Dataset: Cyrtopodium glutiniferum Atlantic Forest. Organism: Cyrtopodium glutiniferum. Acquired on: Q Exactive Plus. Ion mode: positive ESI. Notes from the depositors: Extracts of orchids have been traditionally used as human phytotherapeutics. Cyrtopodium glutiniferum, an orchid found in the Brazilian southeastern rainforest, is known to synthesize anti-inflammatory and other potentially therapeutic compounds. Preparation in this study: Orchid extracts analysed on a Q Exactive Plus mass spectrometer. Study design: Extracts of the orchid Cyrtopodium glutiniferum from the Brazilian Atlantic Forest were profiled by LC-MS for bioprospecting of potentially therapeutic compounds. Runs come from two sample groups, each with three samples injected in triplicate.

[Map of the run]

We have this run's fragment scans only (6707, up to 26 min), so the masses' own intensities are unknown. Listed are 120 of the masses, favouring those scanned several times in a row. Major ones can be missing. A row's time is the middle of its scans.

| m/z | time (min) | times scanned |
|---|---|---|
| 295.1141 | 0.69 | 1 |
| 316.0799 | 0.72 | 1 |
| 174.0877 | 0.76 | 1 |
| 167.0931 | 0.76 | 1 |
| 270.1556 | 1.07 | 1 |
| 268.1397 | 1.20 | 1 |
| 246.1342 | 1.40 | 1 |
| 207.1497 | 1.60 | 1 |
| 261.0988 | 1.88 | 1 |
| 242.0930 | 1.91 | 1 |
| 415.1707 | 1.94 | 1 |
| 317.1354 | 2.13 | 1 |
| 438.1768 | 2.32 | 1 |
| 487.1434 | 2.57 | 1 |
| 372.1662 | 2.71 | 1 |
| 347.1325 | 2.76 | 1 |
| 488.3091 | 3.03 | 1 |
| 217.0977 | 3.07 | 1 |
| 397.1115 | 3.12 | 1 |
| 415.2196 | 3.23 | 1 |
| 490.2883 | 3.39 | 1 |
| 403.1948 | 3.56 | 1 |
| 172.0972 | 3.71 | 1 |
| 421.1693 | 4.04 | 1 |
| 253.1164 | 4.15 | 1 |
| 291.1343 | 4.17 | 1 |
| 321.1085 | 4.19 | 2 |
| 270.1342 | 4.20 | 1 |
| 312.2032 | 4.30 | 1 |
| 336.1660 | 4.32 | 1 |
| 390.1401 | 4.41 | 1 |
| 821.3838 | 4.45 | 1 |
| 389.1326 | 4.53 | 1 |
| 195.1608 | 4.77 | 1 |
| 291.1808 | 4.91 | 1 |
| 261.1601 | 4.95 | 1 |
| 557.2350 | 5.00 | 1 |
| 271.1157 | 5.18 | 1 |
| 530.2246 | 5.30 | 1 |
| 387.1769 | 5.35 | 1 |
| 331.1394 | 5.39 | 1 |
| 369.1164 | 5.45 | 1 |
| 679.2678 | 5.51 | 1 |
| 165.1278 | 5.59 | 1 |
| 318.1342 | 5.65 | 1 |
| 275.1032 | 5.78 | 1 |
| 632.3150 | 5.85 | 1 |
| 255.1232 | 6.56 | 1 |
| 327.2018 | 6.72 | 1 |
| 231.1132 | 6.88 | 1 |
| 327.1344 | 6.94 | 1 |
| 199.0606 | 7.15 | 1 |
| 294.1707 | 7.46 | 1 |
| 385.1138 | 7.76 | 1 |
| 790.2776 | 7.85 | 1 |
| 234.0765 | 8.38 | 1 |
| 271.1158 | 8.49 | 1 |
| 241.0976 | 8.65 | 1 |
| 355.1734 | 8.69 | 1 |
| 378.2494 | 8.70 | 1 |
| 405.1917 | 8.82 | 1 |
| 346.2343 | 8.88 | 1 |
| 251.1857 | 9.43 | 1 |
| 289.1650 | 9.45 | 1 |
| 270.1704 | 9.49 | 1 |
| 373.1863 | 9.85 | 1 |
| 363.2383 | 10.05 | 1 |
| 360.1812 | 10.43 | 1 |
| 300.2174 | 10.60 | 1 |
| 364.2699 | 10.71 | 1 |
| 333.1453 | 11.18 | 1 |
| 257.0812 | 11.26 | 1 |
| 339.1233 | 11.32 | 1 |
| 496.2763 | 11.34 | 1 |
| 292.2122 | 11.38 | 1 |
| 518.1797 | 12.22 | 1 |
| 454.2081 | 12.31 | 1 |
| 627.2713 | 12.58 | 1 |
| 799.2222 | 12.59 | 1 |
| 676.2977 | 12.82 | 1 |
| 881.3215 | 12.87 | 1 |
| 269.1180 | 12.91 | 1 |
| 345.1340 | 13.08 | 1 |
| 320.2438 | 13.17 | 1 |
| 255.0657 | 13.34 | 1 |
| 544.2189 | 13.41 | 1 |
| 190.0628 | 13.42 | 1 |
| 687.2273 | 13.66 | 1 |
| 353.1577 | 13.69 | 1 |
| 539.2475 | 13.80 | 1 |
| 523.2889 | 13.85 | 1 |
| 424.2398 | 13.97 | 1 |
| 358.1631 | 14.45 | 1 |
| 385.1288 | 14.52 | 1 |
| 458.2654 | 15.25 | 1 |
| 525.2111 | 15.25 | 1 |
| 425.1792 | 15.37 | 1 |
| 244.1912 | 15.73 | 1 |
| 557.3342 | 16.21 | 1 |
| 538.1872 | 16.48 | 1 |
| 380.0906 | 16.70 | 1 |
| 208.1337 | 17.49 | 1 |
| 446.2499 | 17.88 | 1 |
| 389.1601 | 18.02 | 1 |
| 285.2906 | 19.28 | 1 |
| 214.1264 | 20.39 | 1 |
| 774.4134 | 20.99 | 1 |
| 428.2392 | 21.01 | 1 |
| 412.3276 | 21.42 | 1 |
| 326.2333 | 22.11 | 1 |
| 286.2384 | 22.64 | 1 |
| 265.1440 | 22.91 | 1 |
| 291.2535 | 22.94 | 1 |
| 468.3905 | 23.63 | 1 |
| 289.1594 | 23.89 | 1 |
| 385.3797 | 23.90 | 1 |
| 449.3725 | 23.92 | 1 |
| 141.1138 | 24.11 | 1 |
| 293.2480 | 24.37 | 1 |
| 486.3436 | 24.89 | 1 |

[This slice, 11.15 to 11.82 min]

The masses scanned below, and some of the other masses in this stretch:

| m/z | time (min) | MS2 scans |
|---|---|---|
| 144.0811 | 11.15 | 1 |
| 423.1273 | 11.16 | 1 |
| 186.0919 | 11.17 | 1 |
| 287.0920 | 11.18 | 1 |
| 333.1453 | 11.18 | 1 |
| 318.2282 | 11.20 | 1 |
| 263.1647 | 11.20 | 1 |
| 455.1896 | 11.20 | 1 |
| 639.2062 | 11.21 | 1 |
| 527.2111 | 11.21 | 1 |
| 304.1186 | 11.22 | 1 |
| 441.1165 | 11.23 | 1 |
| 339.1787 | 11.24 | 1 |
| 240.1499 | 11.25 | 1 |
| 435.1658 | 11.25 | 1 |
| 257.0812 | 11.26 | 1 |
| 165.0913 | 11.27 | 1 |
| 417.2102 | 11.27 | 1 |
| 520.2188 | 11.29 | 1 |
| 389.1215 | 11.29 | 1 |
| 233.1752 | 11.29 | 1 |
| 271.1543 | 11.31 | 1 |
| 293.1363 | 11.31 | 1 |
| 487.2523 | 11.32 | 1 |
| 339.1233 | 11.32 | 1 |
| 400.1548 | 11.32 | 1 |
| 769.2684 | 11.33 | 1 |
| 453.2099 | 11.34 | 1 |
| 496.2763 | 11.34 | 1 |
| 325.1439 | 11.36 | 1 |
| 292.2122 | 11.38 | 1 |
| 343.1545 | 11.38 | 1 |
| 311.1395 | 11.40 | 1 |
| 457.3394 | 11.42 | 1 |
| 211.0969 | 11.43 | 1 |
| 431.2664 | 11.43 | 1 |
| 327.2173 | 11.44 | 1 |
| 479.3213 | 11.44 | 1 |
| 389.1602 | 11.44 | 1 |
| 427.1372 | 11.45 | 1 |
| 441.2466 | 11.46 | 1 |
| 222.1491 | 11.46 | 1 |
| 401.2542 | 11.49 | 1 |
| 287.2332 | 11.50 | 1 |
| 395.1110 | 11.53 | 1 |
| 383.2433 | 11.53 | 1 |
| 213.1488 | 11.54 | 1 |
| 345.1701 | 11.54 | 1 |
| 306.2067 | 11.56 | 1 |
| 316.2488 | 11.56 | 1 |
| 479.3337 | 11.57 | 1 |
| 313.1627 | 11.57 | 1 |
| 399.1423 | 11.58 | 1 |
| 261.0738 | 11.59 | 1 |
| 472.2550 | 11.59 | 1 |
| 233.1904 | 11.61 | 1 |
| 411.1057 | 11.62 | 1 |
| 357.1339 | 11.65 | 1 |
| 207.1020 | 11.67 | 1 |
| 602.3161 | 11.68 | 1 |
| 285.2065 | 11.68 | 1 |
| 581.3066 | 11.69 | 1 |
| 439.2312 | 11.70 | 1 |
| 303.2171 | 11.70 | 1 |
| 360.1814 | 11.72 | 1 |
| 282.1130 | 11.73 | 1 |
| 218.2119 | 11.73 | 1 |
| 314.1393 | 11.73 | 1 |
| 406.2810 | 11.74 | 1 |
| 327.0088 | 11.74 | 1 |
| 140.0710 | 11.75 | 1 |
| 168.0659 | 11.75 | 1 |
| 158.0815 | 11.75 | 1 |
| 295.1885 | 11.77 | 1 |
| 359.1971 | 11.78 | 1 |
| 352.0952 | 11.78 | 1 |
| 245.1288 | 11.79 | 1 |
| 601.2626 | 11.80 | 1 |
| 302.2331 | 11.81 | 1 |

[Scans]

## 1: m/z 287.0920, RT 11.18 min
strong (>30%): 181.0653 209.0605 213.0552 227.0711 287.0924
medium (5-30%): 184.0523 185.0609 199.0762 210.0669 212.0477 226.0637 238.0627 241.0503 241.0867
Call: Ion C16H15O5+; neutral C16H14O5, RDBE 10; structure open.
Peaks:
- 181.0653 C13H9O+
- 184.0523 C12H8O2+•
- 185.0609 C12H9O2+
- 199.0762 C13H11O2+ (C3H4O3 lost)
- 209.0605 C14H9O2+ (C2H6O3 lost)
- 212.0477 C13H8O3+•
- 213.0552 C13H9O3+ (C3H6O2 lost)
- 226.0637 C14H10O3+•
- 227.0711 C14H11O3+ (C2H4O2 lost)
- 241.0503 C14H9O4+ (C2H6O lost)
- 241.0867 C15H13O3+ (CH2O2 lost)
- 287.0924 C16H15O5+ precursor

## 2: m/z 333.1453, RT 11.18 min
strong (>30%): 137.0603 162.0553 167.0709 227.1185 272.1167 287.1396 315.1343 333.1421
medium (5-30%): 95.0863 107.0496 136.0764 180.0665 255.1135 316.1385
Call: Composition C17H21N2O5+; not identified further.
Peaks:
- 95.0863 C7H11+
- 107.0496 C7H7O+
- 136.0764 C8H10NO+
- 137.0603 C8H9O2+
- 162.0553 C9H8NO2+
- 167.0709 C9H11O3+
- 180.0665 C9H10NO3+
- 227.1185 C14H15N2O+
- 255.1135 C15H15N2O2+ (C2H6O3 lost)
- 272.1167 C15H16N2O3+•
- 287.1396 C16H19N2O3+ (CH2O2 lost)

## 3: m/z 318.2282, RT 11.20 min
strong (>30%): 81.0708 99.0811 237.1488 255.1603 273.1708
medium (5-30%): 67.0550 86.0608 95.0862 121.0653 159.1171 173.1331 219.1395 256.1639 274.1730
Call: Composition C16H32NO5+; not identified further.
Peaks:
- 67.0550 C5H7+
- 81.0708 C6H9+
- 95.0862 C7H11+
- 99.0811 C6H11O+
- 121.0653 C8H9O+
- 159.1171 C12H15+
- 173.1331 C13H17+
- 219.1395 C14H19O2+
- 255.1603 C14H23O4+
- 273.1708 C14H25O5+ (C2H7N lost)

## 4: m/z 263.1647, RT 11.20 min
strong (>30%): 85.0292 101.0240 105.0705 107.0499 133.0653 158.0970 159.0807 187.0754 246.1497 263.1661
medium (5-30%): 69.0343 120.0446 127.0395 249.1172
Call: Composition C16H23O3+; not identified further.
Peaks:
- 69.0343 C4H5O+
- 85.0292 C4H5O2+
- 101.0240 C4H5O3+
- 105.0705 C8H9+
- 107.0499 C7H7O+
- 127.0395 C6H7O3+
- 133.0653 C9H9O+
- 159.0807 C11H11O+
- 263.1661 C16H23O3+ precursor

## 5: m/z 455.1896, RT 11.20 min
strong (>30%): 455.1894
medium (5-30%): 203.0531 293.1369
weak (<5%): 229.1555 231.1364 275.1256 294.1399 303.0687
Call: C20H32NaO10+; most likely C20H32O10 as [M+Na]+. No structure assigned.
Peaks:
- 203.0531 C6H12NaO6+
- 231.1364 C13H20NaO2+
- 293.1369 C14H22NaO5+
- 455.1894 C20H32NaO10+ precursor

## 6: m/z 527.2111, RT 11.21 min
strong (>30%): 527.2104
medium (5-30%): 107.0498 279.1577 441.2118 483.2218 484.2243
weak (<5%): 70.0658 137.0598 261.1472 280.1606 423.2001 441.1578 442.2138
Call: C23H36NaO12+; most likely C23H36O12 as [M+Na]+. No structure assigned.
Peaks:
- 107.0498 C7H7O+
- 137.0598 C8H9O2+
- 261.1472 C14H22NaO3+
- 279.1577 C14H24NaO4+
- 423.2001 C20H32NaO8+
- 441.2118 C20H34NaO9+ (C3H2O3 lost)
- 483.2218 C22H36NaO10+ (CO2 lost)
- 527.2104 C23H36NaO12+ precursor

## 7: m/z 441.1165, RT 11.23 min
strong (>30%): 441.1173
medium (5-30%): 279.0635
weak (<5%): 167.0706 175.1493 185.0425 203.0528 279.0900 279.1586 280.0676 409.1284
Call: C21H22NaO9+; most likely C21H22O9 as [M+Na]+. No structure assigned.
Possible structures for C21H22O9 [M+Na]+ (probability):
- Liquiritin, O=C1CC(c2ccc(OC3OC(CO)C(O)C(O)C3O)cc2)Oc2cc(O)ccc21: 0.19
- O=C(OC1OC(CO)C(O)C(O)C1O)c1c(O)cc(O)cc1C=Cc1ccccc1: 0.04
- none of these: 0.77
Peaks:
- 167.0706 C9H11O3+
- 175.1493 C13H19+
- 185.0425 C6H10NaO5+
- 203.0528 C6H12NaO6+
- 279.0635 C15H12NaO4+
- 441.1173 C21H22NaO9+ precursor

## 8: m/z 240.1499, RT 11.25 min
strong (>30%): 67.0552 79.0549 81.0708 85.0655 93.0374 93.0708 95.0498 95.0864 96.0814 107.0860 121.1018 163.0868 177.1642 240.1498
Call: Small ions: 107.0860 C8H11+, 95.0864 C7H11+, 93.0708 C7H9+, 81.0708 C6H9+, 79.0549 C6H7+.

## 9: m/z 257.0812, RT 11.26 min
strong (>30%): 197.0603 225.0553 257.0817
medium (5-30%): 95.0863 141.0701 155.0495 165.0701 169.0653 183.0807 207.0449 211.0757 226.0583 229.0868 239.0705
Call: C15H13O4+; most likely C15H12O4 as [M+H]+. No structure assigned.
Peaks:
- 141.0701 C11H9+
- 155.0495 C11H7O+
- 165.0701 C13H9+ (C2H4O4 lost)
- 169.0653 C12H9O+ (C3H4O3 lost)
- 183.0807 C13H11O+ (C2H2O3 lost)
- 197.0603 C13H9O2+ (C2H4O2 lost)
- 211.0757 C14H11O2+ (CH2O2 lost)
- 225.0553 C14H9O3+ (CH4O lost)
- 229.0868 C14H13O3+ (CO lost)
- 257.0817 C15H13O4+ precursor

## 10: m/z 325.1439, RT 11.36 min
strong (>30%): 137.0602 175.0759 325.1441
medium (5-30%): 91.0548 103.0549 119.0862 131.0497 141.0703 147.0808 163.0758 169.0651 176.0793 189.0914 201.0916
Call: Composition C20H21O4+; not identified further.
Possible structures for C20H22O5 [M+H-H2O]+ (probability):
- COc1cc(C=CCOCC=Cc2ccc(O)c(OC)c2)ccc1O: 0.10
- COc1cc(C2CCc3cc(C=CCO)cc(OC)c3O2)ccc1O: 0.05
- none of these: 0.85
Peaks:
- 91.0548 C7H7+
- 103.0549 C8H7+
- 119.0862 C9H11+
- 131.0497 C9H7O+
- 137.0602 C8H9O2+
- 141.0703 C11H9+
- 147.0808 C10H11O+
- 163.0758 C10H11O2+
- 169.0651 C12H9O+
- 175.0759 C11H11O2+
- 189.0914 C12H13O2+
- 201.0916 C13H13O2+
- 325.1441 C20H21O4+ precursor

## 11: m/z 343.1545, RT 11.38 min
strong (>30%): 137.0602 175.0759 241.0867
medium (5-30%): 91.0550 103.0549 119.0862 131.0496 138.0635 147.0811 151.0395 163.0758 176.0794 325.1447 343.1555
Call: Composition C20H23O5+; not identified further.
Peaks:
- 91.0550 C7H7+
- 103.0549 C8H7+
- 119.0862 C9H11+
- 131.0496 C9H7O+
- 137.0602 C8H9O2+
- 147.0811 C10H11O+
- 151.0395 C8H7O3+
- 163.0758 C10H11O2+
- 175.0759 C11H11O2+
- 241.0867 C15H13O3+
- 325.1447 C20H21O4+ (H2O lost)
- 343.1555 C20H23O5+ precursor

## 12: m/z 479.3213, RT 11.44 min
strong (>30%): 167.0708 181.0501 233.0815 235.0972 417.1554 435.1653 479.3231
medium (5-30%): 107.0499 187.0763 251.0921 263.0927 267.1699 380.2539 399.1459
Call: C23H44N4NaO5+; most likely C23H44N4O5 as [M+Na]+. No structure assigned. Another ion of the same compound would help confirm this.
Peaks:
- 107.0499 C7H7O+
- 167.0708 C9H11O3+
- 187.0763 C12H11O2+
- 267.1699 C12H24N2NaO3+
- 380.2539 C18H35N3NaO4+ (C5H9NO lost)
- 479.3231 C23H44N4NaO5+ precursor

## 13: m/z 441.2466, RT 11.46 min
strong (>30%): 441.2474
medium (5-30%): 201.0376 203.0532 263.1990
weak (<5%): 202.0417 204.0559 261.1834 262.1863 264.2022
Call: C21H38NaO8+; most likely C21H38O8 as [M+Na]+. No structure assigned.
Peaks:
- 201.0376 C6H10NaO6+
- 203.0532 C6H12NaO6+
- 261.1834 C15H26NaO2+
- 263.1990 C15H28NaO2+
- 441.2474 C21H38NaO8+ precursor

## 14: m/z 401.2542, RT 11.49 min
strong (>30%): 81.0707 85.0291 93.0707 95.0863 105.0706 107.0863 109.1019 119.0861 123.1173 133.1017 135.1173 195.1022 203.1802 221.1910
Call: C21H37O7+; most likely C21H36O7 as [M+H]+. No structure assigned.
Peaks:
- 81.0707 C6H9+
- 85.0291 C4H5O2+
- 93.0707 C7H9+
- 95.0863 C7H11+
- 105.0706 C8H9+
- 107.0863 C8H11+
- 109.1019 C8H13+
- 119.0861 C9H11+
- 123.1173 C9H15+
- 133.1017 C10H13+
- 135.1173 C10H15+
- 195.1022 C11H15O3+
- 203.1802 C15H23+
- 221.1910 C15H25O+

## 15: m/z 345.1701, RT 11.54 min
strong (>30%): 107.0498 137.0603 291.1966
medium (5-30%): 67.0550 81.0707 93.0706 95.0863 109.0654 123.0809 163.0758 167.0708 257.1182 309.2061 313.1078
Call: C20H25O5+; most likely C20H24O5 as [M+H]+. No structure assigned.
Peaks:
- 67.0550 C5H7+
- 81.0707 C6H9+
- 93.0706 C7H9+
- 95.0863 C7H11+
- 107.0498 C7H7O+
- 109.0654 C7H9O+
- 123.0809 C8H11O+
- 137.0603 C8H9O2+
- 163.0758 C10H11O2+
- 167.0708 C9H11O3+
- 257.1182 C16H17O3+ (C4H8O2 lost)

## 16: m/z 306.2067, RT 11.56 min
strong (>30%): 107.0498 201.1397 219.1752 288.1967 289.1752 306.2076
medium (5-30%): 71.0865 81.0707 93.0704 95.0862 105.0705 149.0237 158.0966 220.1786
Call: Composition C18H28NO3+; not identified further.
Peaks:
- 71.0865 C5H11+
- 81.0707 C6H9+
- 93.0704 C7H9+
- 95.0862 C7H11+
- 105.0705 C8H9+
- 107.0498 C7H7O+
- 149.0237 C8H5O3+
- 158.0966 C11H12N+
- 219.1752 C15H23O+ (C3H5NO2 lost)
- 288.1967 C18H26NO2+ (H2O lost)
- 306.2076 C18H28NO3+ precursor

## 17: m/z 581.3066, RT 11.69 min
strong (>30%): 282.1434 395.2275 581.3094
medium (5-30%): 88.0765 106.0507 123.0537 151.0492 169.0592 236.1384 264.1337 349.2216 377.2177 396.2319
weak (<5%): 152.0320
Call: C28H42N6NaO6+; most likely C28H42N6O6 as [M+Na]+. No structure assigned. Another ion of the same compound would help confirm this.
Peaks:
- 88.0765 C4H10NO+
- 106.0507 C3H8NO3+
- 123.0537 C4H8N2NaO+
- 151.0492 C5H8N2NaO2+
- 169.0592 C5H10N2NaO3+
- 236.1384 C10H19N3NaO2+
- 264.1337 C11H19N3NaO3+
- 282.1434 C11H21N3NaO4+
- 349.2216 C13H29N6O5+
- 377.2177 C17H30N4NaO4+
- 581.3094 C28H42N6NaO6+ precursor

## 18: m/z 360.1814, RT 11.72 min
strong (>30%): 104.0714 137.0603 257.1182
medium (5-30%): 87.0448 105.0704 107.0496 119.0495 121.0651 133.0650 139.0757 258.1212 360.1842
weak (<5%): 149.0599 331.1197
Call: Composition C20H26NO5+; not identified further.
Peaks:
- 87.0448 C4H7O2+
- 104.0714 C4H10NO2+
- 105.0704 C8H9+
- 107.0496 C7H7O+
- 119.0495 C8H7O+
- 121.0651 C8H9O+
- 133.0650 C9H9O+
- 137.0603 C8H9O2+
- 139.0757 C8H11O2+
- 149.0599 C9H9O2+
- 257.1182 C16H17O3+
- 360.1842 C20H26NO5+ precursor

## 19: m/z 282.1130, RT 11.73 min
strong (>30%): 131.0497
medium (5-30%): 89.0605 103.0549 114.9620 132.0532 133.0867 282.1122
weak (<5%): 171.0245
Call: Ion formula probably C17H16NO3+.
Peaks:
- 103.0549 C8H7+
- 131.0497 C9H7O+
- 282.1122 C17H16NO3+ precursor

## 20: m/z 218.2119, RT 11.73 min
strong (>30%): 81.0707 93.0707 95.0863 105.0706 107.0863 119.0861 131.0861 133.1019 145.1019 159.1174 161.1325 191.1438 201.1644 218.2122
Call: Ion formula probably C12H28NO2+. Another ion of the same compound would help confirm this. Some main peaks are unassigned, so the spectrum may be mixed.

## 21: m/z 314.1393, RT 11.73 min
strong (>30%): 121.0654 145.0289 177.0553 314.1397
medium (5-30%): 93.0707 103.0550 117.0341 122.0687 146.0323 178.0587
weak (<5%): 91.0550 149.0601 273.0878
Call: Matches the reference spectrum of feruloyltyramine. Formula C18H19NO4, ion [M+H]+, structure COc1cc(C=CC(=O)NCCc2ccc(O)cc2)ccc1O. Class: Benzenoids > Phenols.
Peaks:
- 91.0550 C7H7+ benzyl/tropylium
- 93.0707 C7H9+
- 103.0550 C8H7+
- 117.0341 C8H5O+
- 121.0654 C8H9O+ (*CCc1ccc(O)cc1)
- 145.0289 C9H5O2+
- 149.0601 C9H9O2+ (*C=Cc1ccc(O)c(OC)c1)
- 177.0553 C10H9O3+ feruloyl acylium
- 314.1397 C18H20NO4+ precursor

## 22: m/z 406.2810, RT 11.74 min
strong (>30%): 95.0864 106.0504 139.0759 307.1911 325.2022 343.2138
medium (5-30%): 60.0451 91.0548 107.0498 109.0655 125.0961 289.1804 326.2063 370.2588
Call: Small ions: 109.0655 C7H9O+, 107.0498 C7H7O+, 106.0504 C3H8NO3+, 95.0864 C7H11+, 91.0548 C7H7+, 60.0451 C2H6NO+.

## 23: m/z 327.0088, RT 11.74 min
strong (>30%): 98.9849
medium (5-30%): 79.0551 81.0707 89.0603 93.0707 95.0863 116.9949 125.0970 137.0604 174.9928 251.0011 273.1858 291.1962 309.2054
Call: Ion formula probably C9H19Cl3O4P+.

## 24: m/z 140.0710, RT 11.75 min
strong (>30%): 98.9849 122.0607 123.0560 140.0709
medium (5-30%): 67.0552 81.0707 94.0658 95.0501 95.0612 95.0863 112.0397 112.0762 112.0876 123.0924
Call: Composition C7H10NO2+; not identified further. Possibly formed in the source.

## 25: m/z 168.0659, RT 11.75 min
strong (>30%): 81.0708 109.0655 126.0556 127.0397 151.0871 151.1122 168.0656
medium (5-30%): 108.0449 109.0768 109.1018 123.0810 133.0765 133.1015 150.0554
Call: Composition C8H10NO3+; not identified further.

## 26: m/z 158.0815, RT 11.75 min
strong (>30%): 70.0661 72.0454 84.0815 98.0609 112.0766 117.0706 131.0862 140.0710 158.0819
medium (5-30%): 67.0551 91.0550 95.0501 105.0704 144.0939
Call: C7H12NO3+; most likely C7H11NO3 as [M+H]+. No structure assigned.
Peaks:
- 67.0551 C5H7+ (C2H5NO3 lost)
- 70.0661 C4H8N+ (C3H4O3 lost)
- 72.0454 C3H6NO+ (C4H6O2 lost)
- 84.0815 C5H10N+ (C2H2O3 lost)
- 95.0501 C6H7O+ (CH5NO2 lost)
- 98.0609 C5H8NO+ (C2H4O2 lost)
- 112.0766 C6H10NO+ (CH2O2 lost)
- 140.0710 C7H10NO2+ (H2O lost)
- 158.0819 C7H12NO3+ precursor

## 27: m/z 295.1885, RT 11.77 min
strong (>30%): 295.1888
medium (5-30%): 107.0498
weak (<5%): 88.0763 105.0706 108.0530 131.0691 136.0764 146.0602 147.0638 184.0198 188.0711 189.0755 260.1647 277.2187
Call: Small ions: 88.0763 C4H10NO+.

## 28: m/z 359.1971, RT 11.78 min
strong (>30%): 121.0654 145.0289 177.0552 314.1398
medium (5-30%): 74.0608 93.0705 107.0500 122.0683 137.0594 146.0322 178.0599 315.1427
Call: C20H27N2O4+; most likely C20H23NO4 as [M+NH4]+. No structure assigned. A better scan would help confirm this.
Peaks:
- 74.0608 C3H8NO+
- 93.0705 C7H9+
- 107.0500 C7H7O+
- 121.0654 C8H9O+
- 145.0289 C9H5O2+
- 177.0552 C10H9O3+
- 314.1398 C18H20NO4+ (C2H7N lost)

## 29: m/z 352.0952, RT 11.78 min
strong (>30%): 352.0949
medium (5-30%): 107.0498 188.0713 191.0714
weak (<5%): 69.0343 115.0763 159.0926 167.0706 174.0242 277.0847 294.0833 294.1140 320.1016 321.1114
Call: Appears at about the same time as scan 21, and together they fit one molecule, C18H19NO4, as [M+H]+ there and [M+K]+ here. The ion is then C18H19KNO4+.
Peaks:
- 69.0343 C4H5O+
- 107.0498 C7H7O+
- 115.0763 C6H11O2+
- 167.0706 C9H11O3+
- 188.0713 C11H10NO2+
- 191.0714 C11H11O3+
- 294.1140 C18H16NO3+
- 352.0949 C18H19KNO4+ precursor

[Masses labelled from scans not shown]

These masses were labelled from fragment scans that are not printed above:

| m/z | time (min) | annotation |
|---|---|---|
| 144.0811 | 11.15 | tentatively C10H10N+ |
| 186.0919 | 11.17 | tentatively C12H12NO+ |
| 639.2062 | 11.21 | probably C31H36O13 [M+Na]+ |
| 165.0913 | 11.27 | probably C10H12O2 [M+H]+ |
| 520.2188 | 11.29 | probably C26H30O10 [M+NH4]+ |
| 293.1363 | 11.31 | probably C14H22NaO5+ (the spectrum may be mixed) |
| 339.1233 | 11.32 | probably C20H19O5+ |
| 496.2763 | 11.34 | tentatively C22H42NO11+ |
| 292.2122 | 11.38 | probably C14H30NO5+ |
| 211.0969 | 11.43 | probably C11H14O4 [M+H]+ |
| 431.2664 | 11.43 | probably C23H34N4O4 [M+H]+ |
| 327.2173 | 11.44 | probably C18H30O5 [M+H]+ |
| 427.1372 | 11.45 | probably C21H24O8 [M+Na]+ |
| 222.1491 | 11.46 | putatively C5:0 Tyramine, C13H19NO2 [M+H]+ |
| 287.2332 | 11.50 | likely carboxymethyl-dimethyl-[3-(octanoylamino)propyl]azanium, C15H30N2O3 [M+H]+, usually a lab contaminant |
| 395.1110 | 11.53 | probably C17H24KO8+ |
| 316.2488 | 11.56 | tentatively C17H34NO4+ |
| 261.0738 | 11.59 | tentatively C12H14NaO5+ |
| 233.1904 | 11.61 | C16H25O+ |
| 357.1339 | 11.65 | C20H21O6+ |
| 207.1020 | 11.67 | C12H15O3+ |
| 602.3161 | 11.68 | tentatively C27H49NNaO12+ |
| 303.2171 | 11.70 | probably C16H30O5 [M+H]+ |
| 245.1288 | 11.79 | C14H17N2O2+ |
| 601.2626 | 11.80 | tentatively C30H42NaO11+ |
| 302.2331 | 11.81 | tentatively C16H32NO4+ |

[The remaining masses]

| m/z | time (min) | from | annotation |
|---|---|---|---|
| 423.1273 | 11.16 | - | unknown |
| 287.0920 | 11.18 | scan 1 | C16H15O5+ |
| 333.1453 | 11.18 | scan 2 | C17H21N2O5+ |
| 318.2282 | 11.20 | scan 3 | C16H32NO5+ |
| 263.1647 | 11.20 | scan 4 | C16H23O3+ |
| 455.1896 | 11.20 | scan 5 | probably C20H32O10 [M+Na]+ |
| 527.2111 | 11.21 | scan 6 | probably C23H36O12 [M+Na]+ |
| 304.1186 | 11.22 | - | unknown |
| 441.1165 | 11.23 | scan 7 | probably C21H22O9 [M+Na]+ |
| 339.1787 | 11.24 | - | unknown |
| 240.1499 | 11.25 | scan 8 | unknown |
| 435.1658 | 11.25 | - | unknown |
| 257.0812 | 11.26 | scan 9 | probably C15H12O4 [M+H]+ |
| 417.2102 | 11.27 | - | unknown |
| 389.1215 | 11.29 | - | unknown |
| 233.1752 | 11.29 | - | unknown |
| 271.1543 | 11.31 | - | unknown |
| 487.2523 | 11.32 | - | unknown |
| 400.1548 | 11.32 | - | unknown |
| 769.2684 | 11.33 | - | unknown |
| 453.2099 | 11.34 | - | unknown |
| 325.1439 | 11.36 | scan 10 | C20H21O4+ |
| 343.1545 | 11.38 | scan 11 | C20H23O5+ |
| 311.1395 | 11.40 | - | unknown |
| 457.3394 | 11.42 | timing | probably [M+H]+ of the molecule that gives 479.3213 (C23H44N4O5) |
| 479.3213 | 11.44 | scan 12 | probably C23H44N4O5 [M+Na]+ |
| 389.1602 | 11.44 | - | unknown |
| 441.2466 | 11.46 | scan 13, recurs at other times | probably C21H38O8 [M+Na]+ (perhaps background, or a peak's tail) |
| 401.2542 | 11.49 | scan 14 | probably C21H36O7 [M+H]+ |
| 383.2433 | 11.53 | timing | probably [M+H-H2O]+ of the molecule that gives 401.2542 (C21H36O7) |
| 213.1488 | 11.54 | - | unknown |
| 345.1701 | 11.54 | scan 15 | probably C20H24O5 [M+H]+ |
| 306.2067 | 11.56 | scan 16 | C18H28NO3+ |
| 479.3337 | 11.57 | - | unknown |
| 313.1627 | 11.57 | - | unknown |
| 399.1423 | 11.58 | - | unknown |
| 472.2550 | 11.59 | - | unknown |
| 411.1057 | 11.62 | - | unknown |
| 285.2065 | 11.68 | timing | probably [M+H-H2O]+ of the molecule that gives 303.2171 (C16H30O5) |
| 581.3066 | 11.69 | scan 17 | probably C28H42N6O6 [M+Na]+ |
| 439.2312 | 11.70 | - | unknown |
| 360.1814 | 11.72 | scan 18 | C20H26NO5+ |
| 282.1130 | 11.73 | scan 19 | tentatively C17H16NO3+ |
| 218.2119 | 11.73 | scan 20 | tentatively C12H28NO2+ (the spectrum may be mixed) |
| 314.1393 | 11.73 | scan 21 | putatively feruloyltyramine, C18H19NO4 [M+H]+ |
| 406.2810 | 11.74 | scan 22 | unknown |
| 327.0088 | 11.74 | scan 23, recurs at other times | tentatively C9H19Cl3O4P+ (perhaps background, or a peak's tail) |
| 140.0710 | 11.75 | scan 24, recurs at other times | probably C7H10NO2+ (perhaps background, or a peak's tail) |
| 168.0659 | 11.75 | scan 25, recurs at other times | probably C8H10NO3+ (perhaps background, or a peak's tail) |
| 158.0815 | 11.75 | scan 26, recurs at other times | probably C7H11NO3 [M+H]+ (perhaps background, or a peak's tail) |
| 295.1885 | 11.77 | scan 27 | unknown |
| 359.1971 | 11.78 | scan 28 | probably C20H23NO4 [M+NH4]+ |
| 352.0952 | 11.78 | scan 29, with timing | probably [M+K]+ of the molecule that gives 314.1393 (putatively feruloyltyramine) |

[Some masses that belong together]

- At 11.44 min, 2 masses probably come from one molecule, C23H44N4O5: 479.3213 [M+Na]+ and 457.3394 [M+H]+.
- At 11.49 min, 2 masses probably come from one molecule, C21H36O7: 401.2542 [M+H]+ and 383.2433 [M+H-H2O]+.
- At 11.70 min, 2 masses probably come from one molecule, C16H30O5: 303.2171 [M+H]+ and 285.2065 [M+H-H2O]+.
- At 11.73 min, 2 masses probably come from one molecule, putatively feruloyltyramine (C18H19NO4): 314.1393 [M+H]+ and 352.0952 [M+K]+.